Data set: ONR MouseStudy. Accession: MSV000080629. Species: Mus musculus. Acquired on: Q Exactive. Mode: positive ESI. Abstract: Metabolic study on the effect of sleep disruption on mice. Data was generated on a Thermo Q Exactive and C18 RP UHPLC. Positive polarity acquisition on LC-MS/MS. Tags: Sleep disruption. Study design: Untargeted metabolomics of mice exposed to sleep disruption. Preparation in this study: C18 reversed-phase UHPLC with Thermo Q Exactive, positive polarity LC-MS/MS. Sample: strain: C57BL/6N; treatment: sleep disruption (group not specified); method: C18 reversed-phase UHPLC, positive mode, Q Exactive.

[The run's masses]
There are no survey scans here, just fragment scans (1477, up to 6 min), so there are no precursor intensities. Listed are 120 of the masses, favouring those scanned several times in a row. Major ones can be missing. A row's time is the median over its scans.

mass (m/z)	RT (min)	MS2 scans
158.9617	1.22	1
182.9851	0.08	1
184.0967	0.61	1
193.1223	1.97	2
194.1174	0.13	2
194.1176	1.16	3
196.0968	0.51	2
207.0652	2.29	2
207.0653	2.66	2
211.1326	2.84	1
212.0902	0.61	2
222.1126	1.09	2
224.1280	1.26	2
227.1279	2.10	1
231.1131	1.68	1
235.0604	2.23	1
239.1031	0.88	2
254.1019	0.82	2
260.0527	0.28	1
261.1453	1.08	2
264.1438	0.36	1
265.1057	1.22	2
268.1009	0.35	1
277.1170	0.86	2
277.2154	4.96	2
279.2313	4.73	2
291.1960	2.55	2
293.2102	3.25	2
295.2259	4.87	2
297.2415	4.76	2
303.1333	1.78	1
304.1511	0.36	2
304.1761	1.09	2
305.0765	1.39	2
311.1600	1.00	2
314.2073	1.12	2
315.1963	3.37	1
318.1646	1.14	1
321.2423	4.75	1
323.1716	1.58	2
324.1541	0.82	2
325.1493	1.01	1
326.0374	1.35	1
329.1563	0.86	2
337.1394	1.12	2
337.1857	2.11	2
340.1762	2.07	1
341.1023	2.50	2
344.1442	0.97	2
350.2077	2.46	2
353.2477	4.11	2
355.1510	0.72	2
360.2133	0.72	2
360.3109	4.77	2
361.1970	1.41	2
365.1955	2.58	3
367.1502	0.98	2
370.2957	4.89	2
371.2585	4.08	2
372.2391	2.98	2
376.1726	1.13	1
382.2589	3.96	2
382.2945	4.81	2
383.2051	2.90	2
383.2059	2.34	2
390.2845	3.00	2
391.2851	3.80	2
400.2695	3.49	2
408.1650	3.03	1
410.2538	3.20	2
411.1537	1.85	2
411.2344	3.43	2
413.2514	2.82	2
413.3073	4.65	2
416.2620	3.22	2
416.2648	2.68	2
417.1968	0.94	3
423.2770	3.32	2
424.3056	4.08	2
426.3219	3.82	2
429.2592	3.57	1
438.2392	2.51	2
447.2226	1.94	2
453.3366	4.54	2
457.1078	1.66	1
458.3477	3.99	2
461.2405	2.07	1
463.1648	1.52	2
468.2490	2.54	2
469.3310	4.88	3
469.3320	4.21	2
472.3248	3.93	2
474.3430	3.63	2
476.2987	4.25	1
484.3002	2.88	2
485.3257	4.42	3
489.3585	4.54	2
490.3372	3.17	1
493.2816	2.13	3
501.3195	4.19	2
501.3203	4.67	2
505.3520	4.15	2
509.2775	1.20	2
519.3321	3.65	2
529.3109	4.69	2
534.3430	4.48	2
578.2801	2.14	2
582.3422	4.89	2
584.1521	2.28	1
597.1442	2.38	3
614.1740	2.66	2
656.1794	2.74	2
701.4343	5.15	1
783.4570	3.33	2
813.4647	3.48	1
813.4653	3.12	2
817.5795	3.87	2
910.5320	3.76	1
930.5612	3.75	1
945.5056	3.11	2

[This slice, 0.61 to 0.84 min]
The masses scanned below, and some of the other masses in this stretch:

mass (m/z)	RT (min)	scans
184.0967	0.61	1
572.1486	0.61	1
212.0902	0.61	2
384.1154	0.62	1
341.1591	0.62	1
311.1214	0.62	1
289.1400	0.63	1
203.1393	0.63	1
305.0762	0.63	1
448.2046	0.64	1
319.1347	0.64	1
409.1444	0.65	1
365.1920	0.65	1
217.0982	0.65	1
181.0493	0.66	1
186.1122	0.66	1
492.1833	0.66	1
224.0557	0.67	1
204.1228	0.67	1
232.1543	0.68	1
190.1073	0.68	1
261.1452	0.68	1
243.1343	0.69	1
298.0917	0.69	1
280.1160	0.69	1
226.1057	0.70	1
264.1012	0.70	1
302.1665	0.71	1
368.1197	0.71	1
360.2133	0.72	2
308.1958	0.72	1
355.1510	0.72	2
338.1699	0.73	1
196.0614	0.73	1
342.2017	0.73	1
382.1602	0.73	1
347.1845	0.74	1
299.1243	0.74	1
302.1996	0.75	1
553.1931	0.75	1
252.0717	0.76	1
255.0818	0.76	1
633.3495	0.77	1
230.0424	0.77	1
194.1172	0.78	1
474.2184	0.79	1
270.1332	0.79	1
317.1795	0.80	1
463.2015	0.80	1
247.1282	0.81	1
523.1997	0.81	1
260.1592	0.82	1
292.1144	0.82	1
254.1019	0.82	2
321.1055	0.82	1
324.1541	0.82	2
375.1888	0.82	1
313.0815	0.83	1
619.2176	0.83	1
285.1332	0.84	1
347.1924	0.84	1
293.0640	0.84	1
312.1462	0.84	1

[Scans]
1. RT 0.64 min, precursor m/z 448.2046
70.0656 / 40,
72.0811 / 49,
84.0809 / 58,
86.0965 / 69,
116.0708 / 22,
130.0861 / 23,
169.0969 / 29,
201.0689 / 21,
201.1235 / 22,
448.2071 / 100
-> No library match. Formula: undetermined. Fragments with one fitting formula: 116.0708 C5H10NO2+, 86.0965 C5H12N+, 84.0809 C5H10N+, 72.0811 C4H10N+, 70.0656 C4H8N+. Commonly read as 86.0965 (leucine or isoleucine immonium), 84.0809 (lysine or pipecolate immonium), 70.0656 (proline immonium), though other structures fit.

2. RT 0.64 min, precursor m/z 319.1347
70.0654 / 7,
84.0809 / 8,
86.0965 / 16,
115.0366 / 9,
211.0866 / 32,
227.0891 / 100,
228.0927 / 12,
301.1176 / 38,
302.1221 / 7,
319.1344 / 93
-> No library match. Formula: undetermined. Fragments with one fitting formula: 86.0965 C5H12N+, 84.0809 C5H10N+, 70.0654 C4H8N+. Commonly read as 86.0965 (leucine or isoleucine immonium), though other structures fit.

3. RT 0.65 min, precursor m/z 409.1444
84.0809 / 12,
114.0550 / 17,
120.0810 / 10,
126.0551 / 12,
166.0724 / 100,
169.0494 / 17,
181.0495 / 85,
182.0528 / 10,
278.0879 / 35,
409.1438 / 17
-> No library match. Formula: undetermined. Fragments with one fitting formula: 120.0810 C8H10N+, 114.0550 C5H8NO2+, 84.0809 C5H10N+.

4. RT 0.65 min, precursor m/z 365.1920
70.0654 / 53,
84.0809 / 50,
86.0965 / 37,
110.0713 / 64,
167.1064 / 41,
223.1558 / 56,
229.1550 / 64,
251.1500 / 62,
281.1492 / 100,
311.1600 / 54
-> Likely formula C15H28N2O8 ([M+H]+, ion C15H29N2O8+). This scan alone may not settle the call. (p = 0.78).
Fragment ions:
- 311.1600: C15H23N2O5+
- 281.1492: C14H21N2O4+
- 251.1500: C11H23O6+
- 229.1550: C11H21N2O3+
- 223.1558: C13H21NO2+•
- 167.1064: C10H15O2+
- 86.0965: C5H12N+
- 84.0809: C5H10N+
- 70.0654: C4H8N+

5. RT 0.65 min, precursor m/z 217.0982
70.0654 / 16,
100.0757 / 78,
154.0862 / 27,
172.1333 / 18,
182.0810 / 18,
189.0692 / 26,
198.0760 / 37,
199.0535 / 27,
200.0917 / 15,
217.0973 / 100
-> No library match. Formula: undetermined. Fragments with one fitting formula: 70.0654 C4H8N+. Commonly read as 70.0654 (proline immonium), though other structures fit.

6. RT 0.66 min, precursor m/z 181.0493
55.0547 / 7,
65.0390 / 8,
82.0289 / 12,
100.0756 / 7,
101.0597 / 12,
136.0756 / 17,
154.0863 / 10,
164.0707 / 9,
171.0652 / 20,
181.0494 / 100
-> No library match. Formula: undetermined. Fragments with one fitting formula: 65.0390 C5H5+, 55.0547 C4H7+.

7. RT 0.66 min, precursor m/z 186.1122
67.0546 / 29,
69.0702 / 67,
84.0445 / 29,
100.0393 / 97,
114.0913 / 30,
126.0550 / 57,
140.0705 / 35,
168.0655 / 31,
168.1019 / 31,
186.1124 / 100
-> Ion formula probably C9H16NO3+. (p = 0.72).
Fragment ions:
- 186.1124: C9H16NO3+ (precursor)
- 168.1019: C9H14NO2+
- 140.0705: C7H10NO2+
- 126.0550: C6H8NO2+
- 114.0913: C6H12NO+
- 100.0393: C4H6NO2+
- 84.0445: C4H6NO+
- 69.0702: C5H9+
- 67.0546: C5H7+

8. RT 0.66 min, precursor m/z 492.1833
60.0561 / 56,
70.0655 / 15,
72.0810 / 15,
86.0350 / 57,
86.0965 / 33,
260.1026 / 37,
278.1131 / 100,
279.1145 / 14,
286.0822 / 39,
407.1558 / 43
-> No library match. Formula candidates: C19H30N3O12+ 0.09. Fragments with one fitting formula: 86.0965 C5H12N+, 72.0810 C4H10N+, 70.0655 C4H8N+. Commonly read as 86.0965 (leucine or isoleucine immonium), though other structures fit.

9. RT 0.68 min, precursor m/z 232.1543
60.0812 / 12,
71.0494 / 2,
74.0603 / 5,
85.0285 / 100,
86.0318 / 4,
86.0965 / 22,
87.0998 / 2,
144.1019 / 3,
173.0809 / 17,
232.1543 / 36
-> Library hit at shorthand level: CAR 4:0 | C11H21NO4 | [M+H]+. The spectrum gives chain length, not branching or attachment site. Compound class: acylcarnitine.
Fragment ions:
- 232.1543: C11H22NO4+ (precursor)
- 173.0809: C8H13O4+
- 144.1019: C7H14NO2+
- 85.0285: C4H5O2+
- 71.0494: C4H7O+
- 60.0812: C3H10N+

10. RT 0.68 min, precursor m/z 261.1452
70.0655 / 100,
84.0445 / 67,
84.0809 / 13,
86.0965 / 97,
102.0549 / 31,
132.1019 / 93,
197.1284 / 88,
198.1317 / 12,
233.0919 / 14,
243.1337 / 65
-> Tentatively Glu-Leu, CC(C)CC(NC(=O)C(N)CCC(=O)O)C(=O)O or a related isomer (C11H20N2O5, [M+H]+). (p = 0.51). Likely class: Carboxylic acids and derivatives.
Fragment ions:
- 243.1337: C11H19N2O4+
- 197.1284: C10H17N2O2+
- 132.1019: C6H14NO2+
- 102.0549: C4H8NO2+
- 86.0965: C5H12N+
- 84.0809: C5H10N+
- 84.0445: C4H6NO+
- 70.0655: C4H8N+
Possible structures for C11H20N2O5 [M+H]+ (probability):
- 0.23 Glu-Leu, CC(C)CC(NC(=O)C(N)CCC(=O)O)C(=O)O
- 0.77 other

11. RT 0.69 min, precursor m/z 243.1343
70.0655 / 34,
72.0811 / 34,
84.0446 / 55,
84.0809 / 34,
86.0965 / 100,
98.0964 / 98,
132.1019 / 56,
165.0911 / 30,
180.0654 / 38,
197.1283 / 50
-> Elutes with scan 10, and the two masses fit one molecule, C11H20N2O5, as [M+H]+ there and [M+H-H2O]+ here. So this ion is probably C11H19N2O4+.
Fragment ions:
- 197.1283: C10H17N2O2+
- 180.0654: C9H10NO3+
- 165.0911: C10H13O2+
- 132.1019: C6H14NO2+
- 98.0964: C6H12N+
- 86.0965: C5H12N+
- 84.0809: C5H10N+
- 84.0446: C4H6NO+
- 72.0811: C4H10N+
- 70.0655: C4H8N+

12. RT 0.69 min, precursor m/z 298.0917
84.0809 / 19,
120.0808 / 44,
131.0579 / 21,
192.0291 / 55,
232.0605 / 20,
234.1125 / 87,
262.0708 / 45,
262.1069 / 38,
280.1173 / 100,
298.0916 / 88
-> Ion formula probably C13H16NO7+. This scan alone may not settle the call. (p = 0.79).
Fragment ions:
- 298.0916: C13H16NO7+ (precursor)
- 262.0708: C13H12NO5+
- 232.0605: C12H10NO4+
- 192.0291: C9H6NO4+
- 120.0808: C8H10N+
- 84.0809: C5H10N+

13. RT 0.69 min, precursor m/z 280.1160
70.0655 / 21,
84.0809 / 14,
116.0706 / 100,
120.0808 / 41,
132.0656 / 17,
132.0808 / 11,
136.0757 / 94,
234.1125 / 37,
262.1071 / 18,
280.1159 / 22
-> Ion formula probably C14H18NO5+. This scan alone may not settle the call. (p = 0.72).
Fragment ions:
- 280.1159: C14H18NO5+ (precursor)
- 262.1071: C14H16NO4+
- 234.1125: C13H16NO3+
- 136.0757: C8H10NO+
- 132.0808: C9H10N+
- 132.0656: C5H10NO3+
- 120.0808: C8H10N+
- 116.0706: C5H10NO2+
- 84.0809: C5H10N+
- 70.0655: C4H8N+

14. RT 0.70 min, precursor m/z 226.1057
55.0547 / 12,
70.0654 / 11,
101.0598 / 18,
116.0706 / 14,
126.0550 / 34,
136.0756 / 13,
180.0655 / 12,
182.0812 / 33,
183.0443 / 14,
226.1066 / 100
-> Ion formula probably C11H16NO4+. This scan alone may not settle the call. (p = 0.88).
Fragment ions:
- 226.1066: C11H16NO4+ (precursor)
- 182.0812: C9H12NO3+
- 180.0655: C9H10NO3+
- 136.0756: C8H10NO+
- 126.0550: C6H8NO2+
- 116.0706: C5H10NO2+
- 101.0598: C5H9O2+
- 70.0654: C4H8N+
- 55.0547: C4H7+

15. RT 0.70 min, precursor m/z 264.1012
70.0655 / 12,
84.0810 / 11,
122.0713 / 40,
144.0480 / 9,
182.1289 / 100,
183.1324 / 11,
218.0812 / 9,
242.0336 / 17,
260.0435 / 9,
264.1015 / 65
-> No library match. Formula candidates: C9H18N3O4S+ 0.80. The first would be C9H17N3O4S as [M+H]+. Under C9H18N3O4S+: assigned ions: 182.1289 C9H16N3O+, 144.0480 C6H10NOS+, 122.0713 C6H8N3+, 84.0810 C5H10N+, 70.0655 C4H8N+.

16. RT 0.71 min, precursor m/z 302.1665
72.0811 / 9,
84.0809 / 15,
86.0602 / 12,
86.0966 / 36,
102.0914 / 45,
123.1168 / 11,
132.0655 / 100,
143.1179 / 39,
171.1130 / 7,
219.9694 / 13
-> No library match. Formula: undetermined. Fragments with one fitting formula: 123.1168 C9H15+, 86.0966 C5H12N+, 86.0602 C4H8NO+, 84.0809 C5H10N+, 72.0811 C4H10N+. Commonly read as 86.0966 (leucine or isoleucine immonium), 84.0809 (lysine or pipecolate immonium), though other structures fit.

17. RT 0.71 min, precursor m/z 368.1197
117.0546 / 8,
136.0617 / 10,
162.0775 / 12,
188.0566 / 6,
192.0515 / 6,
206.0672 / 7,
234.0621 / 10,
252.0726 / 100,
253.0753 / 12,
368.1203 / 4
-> Likely formula C14H17N5O7 ([M+H]+, ion C14H18N5O7+). (p = 1.00). Likely class: Purine nucleosides.
Fragment ions:
- 368.1203: C14H18N5O7+ (precursor)
- 252.0726: C9H10N5O4+
- 206.0672: C8H8N5O2+
- 188.0566: C8H6N5O+
- 162.0775: C7H8N5+
- 136.0617: C5H6N5+
- 117.0546: C5H9O3+
Possible structures for C14H17N5O7 [M+H]+ (probability):
- 0.21 O=C(O)CC(Nc1ncnc2c1ncn2C1CC(O)C(CO)O1)C(=O)O (in silico)
- 0.79 other

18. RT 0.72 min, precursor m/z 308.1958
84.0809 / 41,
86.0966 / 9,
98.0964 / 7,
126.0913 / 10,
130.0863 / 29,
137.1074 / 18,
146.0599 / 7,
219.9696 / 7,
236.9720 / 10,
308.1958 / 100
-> Composition C16H26N3O3+; not identified further. (p = 1.00). Likely class: Carboxylic acids and derivatives.
Fragment ions:
- 308.1958: C16H26N3O3+ (precursor)
- 146.0599: C9H8NO+
- 137.1074: C8H13N2+
- 130.0863: C6H12NO2+
- 126.0913: C7H12NO+
- 98.0964: C6H12N+
- 86.0966: C5H12N+
- 84.0809: C5H10N+
Possible structures for C16H25N3O3 [M+H]+ (probability):
- 0.09 CC(=O)NC(CCCCn1c(C)nc2c1CCCC2)C(=O)O (in silico)
- 0.04 CC(=O)NC(CCCCn1ccnc1C1CCCC1)C(=O)O (in silico)
- 0.87 other

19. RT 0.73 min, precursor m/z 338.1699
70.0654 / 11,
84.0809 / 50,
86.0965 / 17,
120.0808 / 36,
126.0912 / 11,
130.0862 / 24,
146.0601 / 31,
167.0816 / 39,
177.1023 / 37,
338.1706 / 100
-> Ion formula probably C16H24N3O5+. This scan alone may not settle the call. (p = 0.74).
Fragment ions:
- 338.1706: C16H24N3O5+ (precursor)
- 177.1023: C10H13N2O+
- 167.0816: C8H11N2O2+
- 146.0601: C9H8NO+
- 130.0862: C6H12NO2+
- 126.0912: C7H12NO+
- 120.0808: C8H10N+
- 86.0965: C5H12N+
- 84.0809: C5H10N+
- 70.0654: C4H8N+

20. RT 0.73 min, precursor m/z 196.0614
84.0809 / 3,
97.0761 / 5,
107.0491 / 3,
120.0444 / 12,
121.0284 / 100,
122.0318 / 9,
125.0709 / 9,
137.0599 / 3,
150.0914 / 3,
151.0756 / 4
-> Likely formula C9H9NO4 ([M+H]+, ion C9H10NO4+). (p = 0.94).
Fragment ions:
- 121.0284: C7H5O2+
- 120.0444: C7H6NO+

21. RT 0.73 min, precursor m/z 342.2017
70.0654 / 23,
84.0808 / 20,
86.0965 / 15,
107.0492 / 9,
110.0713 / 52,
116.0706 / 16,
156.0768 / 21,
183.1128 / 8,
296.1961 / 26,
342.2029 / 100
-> Likely formula C16H27N3O5 ([M+H]+, ion C16H28N3O5+). (p = 0.86). Likely class: Carboxylic acids and derivatives. This scan alone may not settle the call.
Fragment ions:
- 342.2029: C16H28N3O5+ (precursor)
- 296.1961: C15H26N3O3+
- 183.1128: C9H15N2O2+
- 156.0768: C6H10N3O2+
- 116.0706: C5H10NO2+
- 110.0713: C5H8N3+
- 107.0492: C7H7O+
- 86.0965: C5H12N+
- 84.0808: C5H10N+
- 70.0654: C4H8N+
Possible structures for C16H27N3O5 [M+H]+ (probability):
- 0.07 CCC(C)C(NC(=O)C1CC(O)CN1C(=O)C1CCCN1)C(=O)O (in silico)
- 0.04 CC(C)CC(NC(=O)C1CC(O)CN1C(=O)C1CCCN1)C(=O)O (in silico)
- 0.89 other

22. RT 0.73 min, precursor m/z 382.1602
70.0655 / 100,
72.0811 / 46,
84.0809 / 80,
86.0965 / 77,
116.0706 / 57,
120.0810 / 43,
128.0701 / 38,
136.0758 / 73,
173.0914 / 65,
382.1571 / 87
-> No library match. Formula candidates: C17H24N3O7+ 0.24. Fragments with one fitting formula: 120.0810 C8H10N+, 116.0706 C5H10NO2+, 86.0965 C5H12N+, 84.0809 C5H10N+, 72.0811 C4H10N+, 70.0655 C4H8N+. Commonly read as 120.0810 (phenylalanine immonium), 86.0965 (leucine or isoleucine immonium), 84.0809 (lysine or pipecolate immonium), though other structures fit.

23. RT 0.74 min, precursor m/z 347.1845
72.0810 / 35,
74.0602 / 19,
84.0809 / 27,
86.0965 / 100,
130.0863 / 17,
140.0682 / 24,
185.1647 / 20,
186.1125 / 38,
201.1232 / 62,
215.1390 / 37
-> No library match. Formula: undetermined. Fragments with one fitting formula: 86.0965 C5H12N+, 84.0809 C5H10N+, 74.0602 C3H8NO+, 72.0810 C4H10N+. Commonly read as 86.0965 (leucine or isoleucine immonium), 84.0809 (lysine or pipecolate immonium), though other structures fit.

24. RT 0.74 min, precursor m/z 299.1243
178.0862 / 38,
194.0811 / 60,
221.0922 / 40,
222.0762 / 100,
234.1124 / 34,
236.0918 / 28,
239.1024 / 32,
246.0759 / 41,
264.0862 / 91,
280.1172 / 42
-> Ion formula probably C13H19N2O6+. This scan alone may not settle the call. (p = 0.73).
Fragment ions:
- 264.0862: C13H14NO5+
- 246.0759: C13H12NO4+
- 239.1024: C11H15N2O4+
- 236.0918: C12H14NO4+
- 222.0762: C11H12NO4+
- 221.0922: C11H13N2O3+
- 194.0811: C10H12NO3+
- 178.0862: C10H12NO2+

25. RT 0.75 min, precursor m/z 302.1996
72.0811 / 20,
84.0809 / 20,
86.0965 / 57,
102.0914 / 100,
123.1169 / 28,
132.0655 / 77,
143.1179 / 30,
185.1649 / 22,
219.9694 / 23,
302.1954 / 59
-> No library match. Formula: undetermined. Fragments with one fitting formula: 123.1169 C9H15+, 86.0965 C5H12N+, 84.0809 C5H10N+, 72.0811 C4H10N+. Commonly read as 86.0965 (leucine or isoleucine immonium), 84.0809 (lysine or pipecolate immonium), though other structures fit.

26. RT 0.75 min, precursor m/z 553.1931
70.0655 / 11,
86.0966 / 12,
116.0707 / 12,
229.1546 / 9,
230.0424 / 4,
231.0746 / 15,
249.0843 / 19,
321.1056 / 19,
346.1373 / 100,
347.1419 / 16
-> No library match. Formula: undetermined. Fragments with one fitting formula: 116.0707 C5H10NO2+, 86.0966 C5H12N+, 70.0655 C4H8N+.

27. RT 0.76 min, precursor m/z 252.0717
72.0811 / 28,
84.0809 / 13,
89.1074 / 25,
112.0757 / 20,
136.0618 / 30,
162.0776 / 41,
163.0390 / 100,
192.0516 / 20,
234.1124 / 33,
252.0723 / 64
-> Ion formula probably C9H10N5O4+. This scan alone may not settle the call.

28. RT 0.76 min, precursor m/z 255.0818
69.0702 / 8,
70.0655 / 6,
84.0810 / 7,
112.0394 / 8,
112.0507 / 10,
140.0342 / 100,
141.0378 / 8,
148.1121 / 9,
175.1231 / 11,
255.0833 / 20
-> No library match. Formula: undetermined. Fragments with one fitting formula: 148.1121 C10H14N+, 140.0342 C6H6NO3+, 112.0394 C5H6NO2+, 84.0810 C5H10N+, 70.0655 C4H8N+, 69.0702 C5H9+.

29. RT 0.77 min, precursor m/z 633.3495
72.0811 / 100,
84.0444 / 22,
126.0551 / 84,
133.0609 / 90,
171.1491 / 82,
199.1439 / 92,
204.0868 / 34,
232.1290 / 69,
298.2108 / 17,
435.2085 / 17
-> Likely formula C27H48N6O11 ([M+H]+, ion C27H49N6O11+). (p = 0.99). Likely class: Saccharolipids.
Fragment ions:
- 435.2085: C17H31N4O9+
- 232.1290: C9H18N3O4+
- 199.1439: C10H19N2O2+
- 171.1491: C9H19N2O+
- 133.0609: C4H9N2O3+
- 126.0551: C6H8NO2+
- 84.0444: C4H6NO+
- 72.0811: C4H10N+
Possible structures for C27H48N6O11 [M+H]+ (probability):
- 0.19 CC(=O)NC1C(NC(=O)CC(NC(=O)C(NC(=O)C(NC(=O)C(N)C(C)C)C(C)C)C(C)C)C(=O)O)OC(CO)C(O)C1O (in silico)
- 0.81 other

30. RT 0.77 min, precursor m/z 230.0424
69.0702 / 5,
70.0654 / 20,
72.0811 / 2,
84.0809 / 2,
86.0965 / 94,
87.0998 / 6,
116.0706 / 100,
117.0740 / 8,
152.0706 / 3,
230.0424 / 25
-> Composition C10H9NNaO4+; not identified further. Another ion of the same compound would help confirm this. Much of the strong signal is not assigned to this ion.

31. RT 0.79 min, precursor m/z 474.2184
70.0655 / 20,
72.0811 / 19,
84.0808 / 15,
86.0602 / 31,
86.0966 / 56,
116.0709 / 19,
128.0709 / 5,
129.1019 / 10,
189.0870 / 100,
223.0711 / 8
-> Composition C19H32N5O9+; not identified further. (p = 0.98).
Fragment ions:
- 223.0711: C10H11N2O4+
- 189.0870: C7H13N2O4+
- 129.1019: C6H13N2O+
- 128.0709: C6H10NO2+
- 116.0709: C5H10NO2+
- 86.0966: C5H12N+
- 86.0602: C4H8NO+
- 84.0808: C5H10N+
- 72.0811: C4H10N+
- 70.0655: C4H8N+

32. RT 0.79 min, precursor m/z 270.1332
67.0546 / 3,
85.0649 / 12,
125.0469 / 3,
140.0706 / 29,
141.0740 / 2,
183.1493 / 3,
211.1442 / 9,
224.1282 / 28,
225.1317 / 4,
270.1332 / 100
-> Ion formula probably C13H20NO5+. Another ion of the same compound would help confirm this. (p = 0.73).
Fragment ions:
- 270.1332: C13H20NO5+ (precursor)
- 224.1282: C12H18NO3+
- 140.0706: C7H10NO2+
- 85.0649: C5H9O+
- 67.0546: C5H7+

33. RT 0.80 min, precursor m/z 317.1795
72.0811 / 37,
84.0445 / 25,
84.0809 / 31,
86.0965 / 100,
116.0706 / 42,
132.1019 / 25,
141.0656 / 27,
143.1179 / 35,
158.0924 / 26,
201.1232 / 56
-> Likely formula C13H24N4O5 ([M+H]+, ion C13H25N4O5+). (p = 0.95).
Fragment ions:
- 201.1232: C9H17N2O3+
- 158.0924: C6H12N3O2+
- 143.1179: C7H15N2O+
- 141.0656: C6H9N2O2+
- 132.1019: C6H14NO2+
- 116.0706: C5H10NO2+
- 86.0965: C5H12N+
- 84.0809: C5H10N+
- 84.0445: C4H6NO+
- 72.0811: C4H10N+

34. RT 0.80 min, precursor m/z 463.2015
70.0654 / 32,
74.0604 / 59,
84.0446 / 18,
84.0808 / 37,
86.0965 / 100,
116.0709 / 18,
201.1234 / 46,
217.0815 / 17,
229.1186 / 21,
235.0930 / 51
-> Composition C18H31N4O10+; not identified further. (p = 0.99). Likely class: Polypeptides.
Fragment ions:
- 235.0930: C8H15N2O6+
- 229.1186: C10H17N2O4+
- 217.0815: C8H13N2O5+
- 201.1234: C9H17N2O3+
- 116.0709: C5H10NO2+
- 86.0965: C5H12N+
- 84.0808: C5H10N+
- 84.0446: C4H6NO+
- 74.0604: C3H8NO+
- 70.0654: C4H8N+

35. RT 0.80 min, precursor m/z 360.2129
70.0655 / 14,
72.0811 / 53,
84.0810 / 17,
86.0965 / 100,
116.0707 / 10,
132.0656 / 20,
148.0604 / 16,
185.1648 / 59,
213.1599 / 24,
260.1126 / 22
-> Likely formula C16H29N3O6 ([M+H]+, ion C16H30N3O6+). (p = 0.95).
Fragment ions:
- 260.1126: C11H18NO6+
- 213.1599: C11H21N2O2+
- 185.1648: C10H21N2O+
- 148.0604: C5H10NO4+
- 132.0656: C5H10NO3+
- 116.0707: C5H10NO2+
- 86.0965: C5H12N+
- 84.0810: C5H10N+
- 72.0811: C4H10N+
- 70.0655: C4H8N+
Possible structures for C16H29N3O6 [M+H]+ (probability):
- 0.07 Leu-Val-Glu, CC(C)CC(N)C(=O)NC(C(=O)NC(CCC(=O)O)C(=O)O)C(C)C
- 0.06 Val-Leu-Glu, CC(C)CC(NC(=O)C(N)C(C)C)C(=O)NC(CCC(=O)O)C(=O)O
- 0.87 other

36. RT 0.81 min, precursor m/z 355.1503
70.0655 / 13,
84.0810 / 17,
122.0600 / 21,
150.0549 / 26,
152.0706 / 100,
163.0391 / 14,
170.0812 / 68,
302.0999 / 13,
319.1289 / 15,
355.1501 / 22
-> Likely formula C16H22N2O7 ([M+H]+, ion C16H23N2O7+). (p = 0.81).
Fragment ions:
- 355.1501: C16H23N2O7+ (precursor)
- 319.1289: C16H19N2O5+
- 170.0812: C8H12NO3+
- 163.0391: C9H7O3+
- 152.0706: C8H10NO2+
- 150.0549: C8H8NO2+
- 122.0600: C7H8NO+
- 84.0810: C5H10N+
- 70.0655: C4H8N+

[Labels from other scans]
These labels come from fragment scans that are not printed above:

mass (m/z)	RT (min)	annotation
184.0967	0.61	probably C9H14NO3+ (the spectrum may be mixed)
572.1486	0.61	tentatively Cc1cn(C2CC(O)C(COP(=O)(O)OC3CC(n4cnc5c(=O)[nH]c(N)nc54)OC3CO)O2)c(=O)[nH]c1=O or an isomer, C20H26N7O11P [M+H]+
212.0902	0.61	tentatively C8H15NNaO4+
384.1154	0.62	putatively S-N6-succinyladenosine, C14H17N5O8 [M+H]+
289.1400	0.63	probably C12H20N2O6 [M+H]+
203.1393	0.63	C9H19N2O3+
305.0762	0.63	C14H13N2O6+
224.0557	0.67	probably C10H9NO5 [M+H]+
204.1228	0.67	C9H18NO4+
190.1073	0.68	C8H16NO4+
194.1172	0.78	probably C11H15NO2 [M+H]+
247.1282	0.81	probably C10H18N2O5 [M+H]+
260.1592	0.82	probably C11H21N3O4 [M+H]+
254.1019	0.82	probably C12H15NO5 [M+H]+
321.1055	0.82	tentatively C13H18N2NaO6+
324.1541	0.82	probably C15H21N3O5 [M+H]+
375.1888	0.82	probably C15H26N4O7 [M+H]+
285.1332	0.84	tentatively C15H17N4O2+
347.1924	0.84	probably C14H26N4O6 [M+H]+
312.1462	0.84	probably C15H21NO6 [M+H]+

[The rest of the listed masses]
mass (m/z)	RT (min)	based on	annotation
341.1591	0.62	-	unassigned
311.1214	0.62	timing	probably [M+Na]+ of the molecule that gives 289.1400 (C12H20N2O6)
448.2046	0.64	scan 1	unassigned
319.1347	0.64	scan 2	unassigned
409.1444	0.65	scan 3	unassigned
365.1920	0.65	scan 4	probably C15H28N2O8 [M+H]+
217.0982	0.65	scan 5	unassigned
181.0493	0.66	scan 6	unassigned
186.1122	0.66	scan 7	tentatively C9H16NO3+
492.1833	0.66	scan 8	unassigned
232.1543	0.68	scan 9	putatively CAR 4:0, C11H21NO4 [M+H]+
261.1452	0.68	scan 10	tentatively Glu-Leu or an isomer, C11H20N2O5 [M+H]+
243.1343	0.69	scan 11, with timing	probably [M+H-H2O]+ of the molecule that gives 261.1452 (tentatively Glu-Leu or an isomer)
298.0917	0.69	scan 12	tentatively C13H16NO7+
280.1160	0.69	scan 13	tentatively C14H18NO5+
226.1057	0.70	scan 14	tentatively C11H16NO4+
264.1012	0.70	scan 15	unassigned
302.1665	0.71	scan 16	unassigned
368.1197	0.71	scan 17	probably C14H17N5O7 [M+H]+
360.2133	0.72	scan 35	probably C16H29N3O6 [M+H]+
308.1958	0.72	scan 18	C16H26N3O3+
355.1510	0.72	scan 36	probably C16H22N2O7 [M+H]+
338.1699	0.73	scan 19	tentatively C16H24N3O5+
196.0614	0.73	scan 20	probably C9H9NO4 [M+H]+
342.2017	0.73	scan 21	probably C16H27N3O5 [M+H]+
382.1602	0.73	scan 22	unassigned
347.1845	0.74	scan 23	unassigned
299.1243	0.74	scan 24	tentatively C13H19N2O6+
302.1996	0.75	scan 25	unassigned
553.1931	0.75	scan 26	unassigned
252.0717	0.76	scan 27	tentatively C9H10N5O4+
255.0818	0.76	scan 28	unassigned
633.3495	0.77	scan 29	probably C27H48N6O11 [M+H]+
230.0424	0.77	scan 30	probably C10H9NNaO4+ (the spectrum may be mixed)
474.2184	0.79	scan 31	C19H32N5O9+
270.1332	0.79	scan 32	tentatively C13H20NO5+
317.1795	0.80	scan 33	probably C13H24N4O5 [M+H]+
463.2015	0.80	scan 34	C18H31N4O10+
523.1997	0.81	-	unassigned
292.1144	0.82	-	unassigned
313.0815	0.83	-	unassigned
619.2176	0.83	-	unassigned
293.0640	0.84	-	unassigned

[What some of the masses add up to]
- At 0.63 min, 2 masses probably come from one molecule, C12H20N2O6: 289.1400 [M+H]+ and 311.1214 [M+Na]+.
- At 0.68 min, 2 masses probably come from one molecule, tentatively Glu-Leu or an isomer (C11H20N2O5): 261.1452 [M+H]+ and 243.1343 [M+H-H2O]+.